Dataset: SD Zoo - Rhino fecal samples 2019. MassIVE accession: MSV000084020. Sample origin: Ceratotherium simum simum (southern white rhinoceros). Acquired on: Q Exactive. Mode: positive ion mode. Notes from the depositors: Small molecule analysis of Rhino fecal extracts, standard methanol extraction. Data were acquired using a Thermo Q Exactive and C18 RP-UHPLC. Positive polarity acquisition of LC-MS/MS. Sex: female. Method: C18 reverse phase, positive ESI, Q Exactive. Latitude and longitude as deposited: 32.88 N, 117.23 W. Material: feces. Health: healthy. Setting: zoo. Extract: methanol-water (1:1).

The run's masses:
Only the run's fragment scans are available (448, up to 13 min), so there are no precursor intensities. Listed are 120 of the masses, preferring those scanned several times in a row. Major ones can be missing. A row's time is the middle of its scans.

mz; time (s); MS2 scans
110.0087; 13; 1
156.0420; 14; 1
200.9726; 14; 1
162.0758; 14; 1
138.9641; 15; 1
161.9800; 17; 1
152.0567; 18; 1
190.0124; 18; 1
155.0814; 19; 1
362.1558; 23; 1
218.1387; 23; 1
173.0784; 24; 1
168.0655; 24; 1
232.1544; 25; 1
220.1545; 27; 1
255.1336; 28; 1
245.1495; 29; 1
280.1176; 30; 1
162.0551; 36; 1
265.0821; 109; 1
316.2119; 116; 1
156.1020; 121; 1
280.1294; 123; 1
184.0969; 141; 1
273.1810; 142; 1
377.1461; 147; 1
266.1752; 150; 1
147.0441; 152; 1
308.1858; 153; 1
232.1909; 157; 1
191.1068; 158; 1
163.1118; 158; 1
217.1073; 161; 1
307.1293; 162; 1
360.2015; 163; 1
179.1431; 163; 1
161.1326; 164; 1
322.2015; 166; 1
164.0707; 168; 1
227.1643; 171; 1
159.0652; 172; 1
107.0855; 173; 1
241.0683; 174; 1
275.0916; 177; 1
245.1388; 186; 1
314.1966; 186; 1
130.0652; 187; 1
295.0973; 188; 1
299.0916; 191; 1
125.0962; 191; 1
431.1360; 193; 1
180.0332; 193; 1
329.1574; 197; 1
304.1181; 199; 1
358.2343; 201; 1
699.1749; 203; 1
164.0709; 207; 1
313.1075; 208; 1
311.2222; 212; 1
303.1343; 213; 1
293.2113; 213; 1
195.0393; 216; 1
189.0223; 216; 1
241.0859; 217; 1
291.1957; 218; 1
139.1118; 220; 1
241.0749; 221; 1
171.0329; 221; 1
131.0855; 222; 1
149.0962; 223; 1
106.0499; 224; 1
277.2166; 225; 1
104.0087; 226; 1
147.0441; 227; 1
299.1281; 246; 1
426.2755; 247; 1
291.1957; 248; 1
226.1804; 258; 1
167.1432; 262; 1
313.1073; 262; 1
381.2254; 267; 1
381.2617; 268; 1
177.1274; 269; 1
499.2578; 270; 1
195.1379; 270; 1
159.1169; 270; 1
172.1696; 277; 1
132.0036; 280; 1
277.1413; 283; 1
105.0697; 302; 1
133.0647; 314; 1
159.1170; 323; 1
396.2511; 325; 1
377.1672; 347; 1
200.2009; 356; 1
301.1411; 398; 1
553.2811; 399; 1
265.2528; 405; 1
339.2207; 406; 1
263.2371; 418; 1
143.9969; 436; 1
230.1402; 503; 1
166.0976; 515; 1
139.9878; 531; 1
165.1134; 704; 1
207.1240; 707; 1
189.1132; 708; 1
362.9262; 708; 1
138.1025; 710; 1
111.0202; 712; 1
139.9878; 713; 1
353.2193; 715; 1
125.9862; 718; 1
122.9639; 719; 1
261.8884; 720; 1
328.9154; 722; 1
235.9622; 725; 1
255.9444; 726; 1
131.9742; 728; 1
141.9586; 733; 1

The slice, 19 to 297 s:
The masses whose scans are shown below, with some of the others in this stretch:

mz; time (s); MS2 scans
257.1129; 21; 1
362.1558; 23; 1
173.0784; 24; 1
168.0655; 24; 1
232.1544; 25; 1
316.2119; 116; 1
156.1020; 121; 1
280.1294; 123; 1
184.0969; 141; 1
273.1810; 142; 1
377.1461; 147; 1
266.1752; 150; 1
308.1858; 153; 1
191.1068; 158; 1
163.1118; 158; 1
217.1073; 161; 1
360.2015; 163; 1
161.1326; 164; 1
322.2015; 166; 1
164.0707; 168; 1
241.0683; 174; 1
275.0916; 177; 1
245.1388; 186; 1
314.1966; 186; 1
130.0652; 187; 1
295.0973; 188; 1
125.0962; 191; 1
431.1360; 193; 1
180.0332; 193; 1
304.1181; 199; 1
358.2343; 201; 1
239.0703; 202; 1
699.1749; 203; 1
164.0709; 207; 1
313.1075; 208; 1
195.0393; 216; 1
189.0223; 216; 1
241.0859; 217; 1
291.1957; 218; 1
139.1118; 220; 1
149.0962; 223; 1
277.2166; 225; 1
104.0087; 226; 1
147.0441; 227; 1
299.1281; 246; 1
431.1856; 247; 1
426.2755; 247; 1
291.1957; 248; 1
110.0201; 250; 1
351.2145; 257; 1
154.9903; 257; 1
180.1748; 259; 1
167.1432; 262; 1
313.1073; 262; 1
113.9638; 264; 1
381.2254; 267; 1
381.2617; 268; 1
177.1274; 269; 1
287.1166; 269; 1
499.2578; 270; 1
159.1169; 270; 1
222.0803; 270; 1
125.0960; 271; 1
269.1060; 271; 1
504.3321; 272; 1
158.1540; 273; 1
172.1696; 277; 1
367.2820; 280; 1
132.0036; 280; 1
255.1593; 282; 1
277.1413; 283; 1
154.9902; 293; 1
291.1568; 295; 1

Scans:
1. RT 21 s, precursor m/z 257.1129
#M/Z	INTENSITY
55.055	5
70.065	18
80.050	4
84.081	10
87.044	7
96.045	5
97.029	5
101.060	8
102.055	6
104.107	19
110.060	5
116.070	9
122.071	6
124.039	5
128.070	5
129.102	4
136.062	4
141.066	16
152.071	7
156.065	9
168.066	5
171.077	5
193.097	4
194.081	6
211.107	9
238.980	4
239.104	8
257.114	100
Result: Tentative composition C11H17N2O5+. Confidence 0.57.
Assigned peaks: m/z 257.114 C11H17N2O5+ precursor | m/z 239.104 C11H15N2O4+ (loss of H2O) | m/z 211.107 C10H15N2O3+ (loss of CH2O2) | m/z 194.081 C10H12NO3+ (loss of CH5NO2) | m/z 193.097 C10H13N2O2+ (loss of CH2O2 + H2O) | m/z 171.077 C7H11N2O3+ (loss of C4H6O2) | m/z 168.066 C8H10NO3+ (loss of C3H7NO2) | m/z 156.065 C7H10NO3+ | m/z 152.071 C8H10NO2+ | m/z 141.066 C6H9N2O2+ | m/z 136.062 C7H8N2O+• | m/z 129.102 C6H13N2O+ | m/z 128.070 C6H10NO2+ | m/z 124.039 C6H6NO2+ | m/z 116.070 C5H10NO2+ | m/z 110.060 C6H8NO+ | m/z 104.107 C5H14NO+ | m/z 102.055 C4H8NO2+ | m/z 101.060 C5H9O2+ | m/z 97.029 C5H5O2+ | m/z 96.045 C5H6NO+ | m/z 87.044 C4H7O2+ | m/z 84.081 C5H10N+ | m/z 80.050 C5H6N+ | m/z 70.065 C4H8N+ | m/z 55.055 C4H7+

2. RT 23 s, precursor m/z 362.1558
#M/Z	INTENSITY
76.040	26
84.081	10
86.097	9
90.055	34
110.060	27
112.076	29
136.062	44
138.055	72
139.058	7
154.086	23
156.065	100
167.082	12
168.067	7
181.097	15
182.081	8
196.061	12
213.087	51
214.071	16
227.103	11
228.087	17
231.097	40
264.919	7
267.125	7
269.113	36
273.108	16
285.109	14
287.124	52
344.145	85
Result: C14H24N3O8+; most likely C14H23N3O8 as [M+H]+. No structure assigned. Confidence 0.96.
Assigned peaks: m/z 344.145 C14H22N3O7+ (loss of H2O) | m/z 287.124 C12H19N2O6+ (loss of C2H5NO2) | m/z 285.109 C12H17N2O6+ (loss of C2H7NO2) | m/z 273.108 C11H17N2O6+ (loss of C3H7NO2) | m/z 269.113 C12H17N2O5+ (loss of C2H7NO3) | m/z 231.097 C9H15N2O5+ | m/z 228.087 C10H14NO5+ | m/z 227.103 C10H15N2O4+ | m/z 214.071 C9H12NO5+ | m/z 213.087 C9H13N2O4+ | m/z 196.061 C9H10NO4+ | m/z 182.081 C9H12NO3+ | m/z 181.097 C9H13N2O2+ | m/z 167.082 C8H11N2O2+ | m/z 156.065 C7H10NO3+ | m/z 154.086 C8H12NO2+ | m/z 138.055 C7H8NO2+ | m/z 112.076 C6H10NO+ | m/z 110.060 C6H8NO+ | m/z 90.055 C3H8NO2+ | m/z 86.097 C5H12N+ | m/z 84.081 C5H10N+ | m/z 76.040 C2H6NO2+

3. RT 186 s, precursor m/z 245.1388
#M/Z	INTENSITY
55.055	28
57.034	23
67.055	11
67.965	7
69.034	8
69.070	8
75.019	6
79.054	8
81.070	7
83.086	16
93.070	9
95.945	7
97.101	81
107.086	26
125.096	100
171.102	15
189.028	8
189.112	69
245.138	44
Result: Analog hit: Diethyl 2-methyl-3-oxosuccinate | CCOC(=O)C(=O)C(C)C(=O)OCC | [M+H]+ | delta +42.0470 | +C3H6. So [M+H]+ of C12H20O5. The link is tentative.
Assigned peaks: m/z 245.138 C12H21O5+ precursor | m/z 189.112 C9H17O4+ (loss of C3H4O) | m/z 171.102 C9H15O3+ (loss of C3H6O2) | m/z 125.096 C8H13O+ | m/z 107.086 C8H11+ | m/z 97.101 C7H13+ | m/z 93.070 C7H9+ | m/z 83.086 C6H11+ | m/z 81.070 C6H9+ | m/z 79.054 C6H7+ | m/z 69.070 C5H9+ | m/z 69.034 C4H5O+ | m/z 67.055 C5H7+ | m/z 57.034 C3H5O+ | m/z 55.055 C4H7+

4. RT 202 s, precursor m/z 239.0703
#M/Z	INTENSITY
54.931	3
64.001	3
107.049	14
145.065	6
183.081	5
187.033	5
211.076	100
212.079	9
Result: Ion formula C15H11O3+; adduct and structure open. Confidence 1.00.
Assigned peaks: m/z 211.076 C14H11O2+ (loss of CO) | m/z 183.081 C13H11O+ (loss of C2O2) | m/z 107.049 C7H7O+

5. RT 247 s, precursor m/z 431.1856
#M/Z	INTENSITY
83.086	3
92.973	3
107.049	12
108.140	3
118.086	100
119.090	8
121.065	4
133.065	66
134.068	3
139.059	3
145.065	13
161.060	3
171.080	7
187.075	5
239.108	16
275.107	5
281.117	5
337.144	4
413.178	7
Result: Ion formula C27H27O5+; adduct and structure open. This scan alone may not settle the call. Confidence 0.92.
Assigned peaks: m/z 281.117 C18H17O3+ | m/z 275.107 C19H15O2+ | m/z 239.108 C16H15O2+ | m/z 187.075 C12H11O2+ | m/z 171.080 C12H11O+ | m/z 145.065 C10H9O+ | m/z 133.065 C9H9O+ | m/z 121.065 C8H9O+ | m/z 107.049 C7H7O+

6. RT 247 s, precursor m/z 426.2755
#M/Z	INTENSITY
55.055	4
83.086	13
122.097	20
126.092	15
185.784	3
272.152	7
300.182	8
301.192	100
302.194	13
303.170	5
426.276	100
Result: Tentative composition C25H36N3O3+. Confidence 0.69.
Assigned peaks: m/z 426.276 C25H36N3O3+ precursor | m/z 303.170 C17H23N2O3+ | m/z 301.192 C18H25N2O2+ | m/z 126.092 C7H12NO+ | m/z 122.097 C8H12N+ | m/z 83.086 C6H11+

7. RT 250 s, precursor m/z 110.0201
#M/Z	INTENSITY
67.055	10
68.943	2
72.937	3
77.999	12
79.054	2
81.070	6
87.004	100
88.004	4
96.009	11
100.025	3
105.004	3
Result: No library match. Formula: undetermined.

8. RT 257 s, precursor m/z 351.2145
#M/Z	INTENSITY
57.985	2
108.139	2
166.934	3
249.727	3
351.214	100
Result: Tentative composition C18H32NaO5+. This scan alone may not settle the call.

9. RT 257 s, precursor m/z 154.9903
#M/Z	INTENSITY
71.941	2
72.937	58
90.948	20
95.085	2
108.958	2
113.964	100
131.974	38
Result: Reads as inorganic or metal-containing ion. Confidence 0.80.

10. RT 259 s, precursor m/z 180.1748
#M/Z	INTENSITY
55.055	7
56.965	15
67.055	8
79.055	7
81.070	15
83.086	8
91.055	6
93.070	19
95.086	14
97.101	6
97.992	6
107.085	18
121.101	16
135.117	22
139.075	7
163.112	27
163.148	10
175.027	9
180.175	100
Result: Ion formula C12H22N+; adduct and structure open. Possibly formed in the source. Confidence 1.00.
Assigned peaks: m/z 180.175 C12H22N+ precursor | m/z 163.148 C12H19+ (loss of NH3) | m/z 135.117 C10H15+ (loss of C2H7N) | m/z 121.101 C9H13+ (loss of C3H9N) | m/z 107.085 C8H11+ (loss of C4H11N) | m/z 97.101 C7H13+ (loss of C5H9N) | m/z 95.086 C7H11+ (loss of C5H11N) | m/z 93.070 C7H9+ (loss of C5H13N) | m/z 91.055 C7H7+ | m/z 83.086 C6H11+ (loss of C6H11N) | m/z 81.070 C6H9+ (loss of C6H13N) | m/z 79.055 C6H7+ | m/z 67.055 C5H7+ | m/z 55.055 C4H7+

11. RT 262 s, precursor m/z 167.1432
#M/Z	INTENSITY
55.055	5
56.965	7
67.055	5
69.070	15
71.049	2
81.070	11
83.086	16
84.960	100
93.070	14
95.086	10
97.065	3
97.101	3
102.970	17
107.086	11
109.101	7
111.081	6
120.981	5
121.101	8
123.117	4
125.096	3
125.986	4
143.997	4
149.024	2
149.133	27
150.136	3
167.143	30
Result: Ion formula C11H19O+; adduct and structure open.

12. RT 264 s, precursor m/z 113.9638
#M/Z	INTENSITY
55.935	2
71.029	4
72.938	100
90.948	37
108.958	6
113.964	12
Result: Probably not a sample metabolite as such: iron adduct ion, FeC2H4NO+. Confidence 0.97.

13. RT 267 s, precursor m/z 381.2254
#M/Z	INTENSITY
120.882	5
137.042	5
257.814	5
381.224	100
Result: Tentative composition C19H34NaO6+. This scan alone may not settle the call.

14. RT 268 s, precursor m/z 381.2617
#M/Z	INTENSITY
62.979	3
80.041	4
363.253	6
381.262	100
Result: Tentative composition C20H38NaO5+. This scan alone may not settle the call.

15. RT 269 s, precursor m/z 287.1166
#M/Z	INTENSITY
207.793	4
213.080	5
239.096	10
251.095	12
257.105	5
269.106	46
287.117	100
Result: Reads as metal adduct ion. Confidence 0.66.

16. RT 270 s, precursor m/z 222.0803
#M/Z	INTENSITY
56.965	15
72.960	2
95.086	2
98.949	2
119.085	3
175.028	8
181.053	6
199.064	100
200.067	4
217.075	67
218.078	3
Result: Probably not a sample metabolite as such: calcium adduct ion, CaC10H16NO2+. Confidence 0.53.

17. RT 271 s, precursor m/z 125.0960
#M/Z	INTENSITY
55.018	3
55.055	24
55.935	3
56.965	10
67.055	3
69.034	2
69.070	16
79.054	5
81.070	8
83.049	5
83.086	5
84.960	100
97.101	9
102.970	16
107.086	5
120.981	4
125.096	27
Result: C8H13O+; most likely C8H12O as [M+H]+. No structure assigned. Some main peaks are unassigned, so the spectrum may be mixed.

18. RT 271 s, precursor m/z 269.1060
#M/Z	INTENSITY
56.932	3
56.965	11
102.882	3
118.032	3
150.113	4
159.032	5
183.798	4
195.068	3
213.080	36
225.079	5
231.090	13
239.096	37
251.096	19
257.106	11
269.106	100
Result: Reads as metal adduct ion. Confidence 0.94.

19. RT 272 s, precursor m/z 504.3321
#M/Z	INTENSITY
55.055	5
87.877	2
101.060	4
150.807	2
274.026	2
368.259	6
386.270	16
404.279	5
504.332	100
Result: C29H46NO6+; most likely C29H45NO6 as [M+H]+. No structure assigned. Confidence 0.74.
Assigned peaks: m/z 504.332 C29H46NO6+ precursor | m/z 404.279 C24H38NO4+ | m/z 386.270 C24H36NO3+ | m/z 368.259 C24H34NO2+ | m/z 101.060 C5H9O2+ | m/z 55.055 C4H7+

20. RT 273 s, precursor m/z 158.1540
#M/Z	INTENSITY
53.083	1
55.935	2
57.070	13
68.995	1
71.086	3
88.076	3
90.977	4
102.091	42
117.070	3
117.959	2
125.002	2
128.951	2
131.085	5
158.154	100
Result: C9H20NO+; most likely C9H19NO as [M+H]+. No structure assigned. This scan alone may not settle the call. Confidence 0.92.
Candidates for C9H19NO [M+H]+, with the chance of each: 3-methyl-N-(2-methylpropyl)butanamide, CC(C)CNC(=O)CC(C)C, p=0.04 | N,N-dibutylformamide, CCCCN(C=O)CCCC, p=0.04 | N-(2-methylpropyl)pentanamide, CCCCC(=O)NCC(C)C, p=0.04 | something else, p=0.88
Assigned peaks: m/z 158.154 C9H20NO+ precursor | m/z 102.091 C5H12NO+ (loss of C4H8) | m/z 88.076 C4H10NO+ (loss of C5H10) | m/z 71.086 C5H11+ (loss of C4H9NO) | m/z 57.070 C4H9+

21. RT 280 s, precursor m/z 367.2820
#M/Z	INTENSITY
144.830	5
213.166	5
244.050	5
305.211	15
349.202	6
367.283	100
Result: Tentative composition C20H40NaO4+. This scan alone may not settle the call.

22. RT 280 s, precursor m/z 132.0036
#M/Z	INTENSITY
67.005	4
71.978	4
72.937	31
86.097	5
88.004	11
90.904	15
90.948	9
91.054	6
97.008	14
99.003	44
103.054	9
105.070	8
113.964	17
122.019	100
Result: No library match. Formula: undetermined.

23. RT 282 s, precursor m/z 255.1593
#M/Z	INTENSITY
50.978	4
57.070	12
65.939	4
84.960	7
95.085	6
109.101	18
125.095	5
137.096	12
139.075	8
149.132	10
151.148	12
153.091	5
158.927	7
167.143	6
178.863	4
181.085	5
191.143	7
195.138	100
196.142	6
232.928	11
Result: C14H23O4+; most likely C14H22O4 as [M+H]+. No structure assigned. Confidence 0.88.
Assigned peaks: m/z 195.138 C12H19O2+ (loss of C2H4O2) | m/z 191.143 C13H19O+ (loss of CH2O2 + H2O) | m/z 181.085 C10H13O3+ (loss of C4H10O) | m/z 167.143 C11H19O+ (loss of C3H4O3) | m/z 153.091 C9H13O2+ | m/z 151.148 C11H19+ | m/z 149.132 C11H17+ | m/z 139.075 C8H11O2+ | m/z 137.096 C9H13O+ | m/z 125.095 C8H13O+ | m/z 109.101 C8H13+ | m/z 95.085 C7H11+ | m/z 57.070 C4H9+

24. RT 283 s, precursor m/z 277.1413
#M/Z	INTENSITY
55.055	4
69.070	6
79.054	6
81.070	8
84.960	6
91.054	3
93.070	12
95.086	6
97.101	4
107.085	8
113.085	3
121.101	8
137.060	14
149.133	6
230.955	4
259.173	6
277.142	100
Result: Comes out with scan 23, and the two masses fit one molecule, C14H22O4, as [M+H]+ there and [M+Na]+ here. So this ion is probably C14H22NaO4+.
Assigned peaks: m/z 277.142 C14H22NaO4+ precursor | m/z 149.133 C11H17+ | m/z 137.060 C8H9O2+ | m/z 121.101 C9H13+ | m/z 107.085 C8H11+ | m/z 97.101 C7H13+ | m/z 95.086 C7H11+ | m/z 93.070 C7H9+ | m/z 91.054 C7H7+ | m/z 81.070 C6H9+ | m/z 79.054 C6H7+ | m/z 69.070 C5H9+ | m/z 55.055 C4H7+

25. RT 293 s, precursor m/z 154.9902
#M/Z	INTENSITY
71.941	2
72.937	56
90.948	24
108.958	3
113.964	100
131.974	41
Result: Reads as inorganic or metal-containing ion. Confidence 0.80.

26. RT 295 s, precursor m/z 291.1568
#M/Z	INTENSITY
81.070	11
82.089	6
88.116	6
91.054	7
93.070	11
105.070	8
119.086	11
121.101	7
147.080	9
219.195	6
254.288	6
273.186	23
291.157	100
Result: Tentative composition C15H24NaO4+. Another ion of the same compound would help confirm this. Confidence 0.86.
Assigned peaks: m/z 291.157 C15H24NaO4+ precursor | m/z 147.080 C10H11O+ | m/z 121.101 C9H13+ | m/z 119.086 C9H11+ | m/z 105.070 C8H9+ | m/z 93.070 C7H9+ | m/z 91.054 C7H7+ | m/z 81.070 C6H9+

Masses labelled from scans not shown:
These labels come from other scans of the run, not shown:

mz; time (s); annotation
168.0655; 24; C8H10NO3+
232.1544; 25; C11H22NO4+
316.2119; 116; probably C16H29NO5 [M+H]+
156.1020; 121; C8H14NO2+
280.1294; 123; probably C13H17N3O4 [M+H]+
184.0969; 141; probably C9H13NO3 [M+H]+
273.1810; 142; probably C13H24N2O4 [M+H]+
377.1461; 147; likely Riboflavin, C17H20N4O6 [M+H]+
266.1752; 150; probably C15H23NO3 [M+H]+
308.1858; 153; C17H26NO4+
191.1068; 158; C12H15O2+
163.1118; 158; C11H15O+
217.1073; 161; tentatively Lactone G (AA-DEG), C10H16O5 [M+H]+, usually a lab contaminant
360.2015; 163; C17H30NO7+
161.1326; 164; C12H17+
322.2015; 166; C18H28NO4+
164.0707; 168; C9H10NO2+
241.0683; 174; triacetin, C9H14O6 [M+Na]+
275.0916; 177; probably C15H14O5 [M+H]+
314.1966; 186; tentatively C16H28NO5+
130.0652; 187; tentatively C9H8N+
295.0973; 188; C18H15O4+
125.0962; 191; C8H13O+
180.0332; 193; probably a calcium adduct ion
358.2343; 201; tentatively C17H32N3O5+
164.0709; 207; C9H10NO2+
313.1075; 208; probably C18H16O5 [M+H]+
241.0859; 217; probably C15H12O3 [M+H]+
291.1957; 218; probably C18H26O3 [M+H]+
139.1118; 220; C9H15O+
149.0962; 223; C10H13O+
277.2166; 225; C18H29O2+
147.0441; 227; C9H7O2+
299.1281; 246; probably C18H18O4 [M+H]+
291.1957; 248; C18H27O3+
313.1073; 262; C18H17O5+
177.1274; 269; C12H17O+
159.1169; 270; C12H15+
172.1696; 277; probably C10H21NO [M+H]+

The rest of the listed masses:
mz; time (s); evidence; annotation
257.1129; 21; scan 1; tentatively C11H17N2O5+
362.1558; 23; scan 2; probably C14H23N3O8 [M+H]+
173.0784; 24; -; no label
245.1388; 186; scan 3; probably C12H20O5 [M+H]+
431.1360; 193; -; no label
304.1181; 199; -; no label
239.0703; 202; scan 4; C15H11O3+
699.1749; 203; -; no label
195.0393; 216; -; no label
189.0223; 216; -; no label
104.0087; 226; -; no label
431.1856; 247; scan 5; probably C27H27O5+
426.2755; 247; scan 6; tentatively C25H36N3O3+
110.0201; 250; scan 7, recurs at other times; no label (perhaps background, or a peak's tail)
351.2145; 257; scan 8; tentatively C18H32NaO5+
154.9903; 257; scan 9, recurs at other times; probably an inorganic or metal-containing ion (perhaps background, or a peak's tail)
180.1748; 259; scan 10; C12H22N+
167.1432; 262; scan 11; probably C11H19O+
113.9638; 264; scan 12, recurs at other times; probably an iron adduct ion (perhaps background, or a peak's tail)
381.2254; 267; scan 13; tentatively C19H34NaO6+
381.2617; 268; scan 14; tentatively C20H38NaO5+
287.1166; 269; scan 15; probably a metal adduct ion
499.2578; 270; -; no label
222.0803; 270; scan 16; probably a calcium adduct ion
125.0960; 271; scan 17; probably C8H12O [M+H]+ (the spectrum may be mixed)
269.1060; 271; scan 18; probably a metal adduct ion
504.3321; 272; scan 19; probably C29H45NO6 [M+H]+
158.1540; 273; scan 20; probably C9H19NO [M+H]+
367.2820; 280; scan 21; tentatively C20H40NaO4+
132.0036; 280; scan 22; no label
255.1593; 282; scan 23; probably C14H22O4 [M+H]+
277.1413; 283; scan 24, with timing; probably [M+Na]+ of the molecule that gives 255.1593 (C14H22O4)
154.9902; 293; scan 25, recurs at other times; probably an inorganic or metal-containing ion (perhaps background, or a peak's tail)
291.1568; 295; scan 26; tentatively C15H24NaO4+

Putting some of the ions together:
- At 282 s, 2 masses probably come from one molecule, C14H22O4: 255.1593 [M+H]+ and 277.1413 [M+Na]+.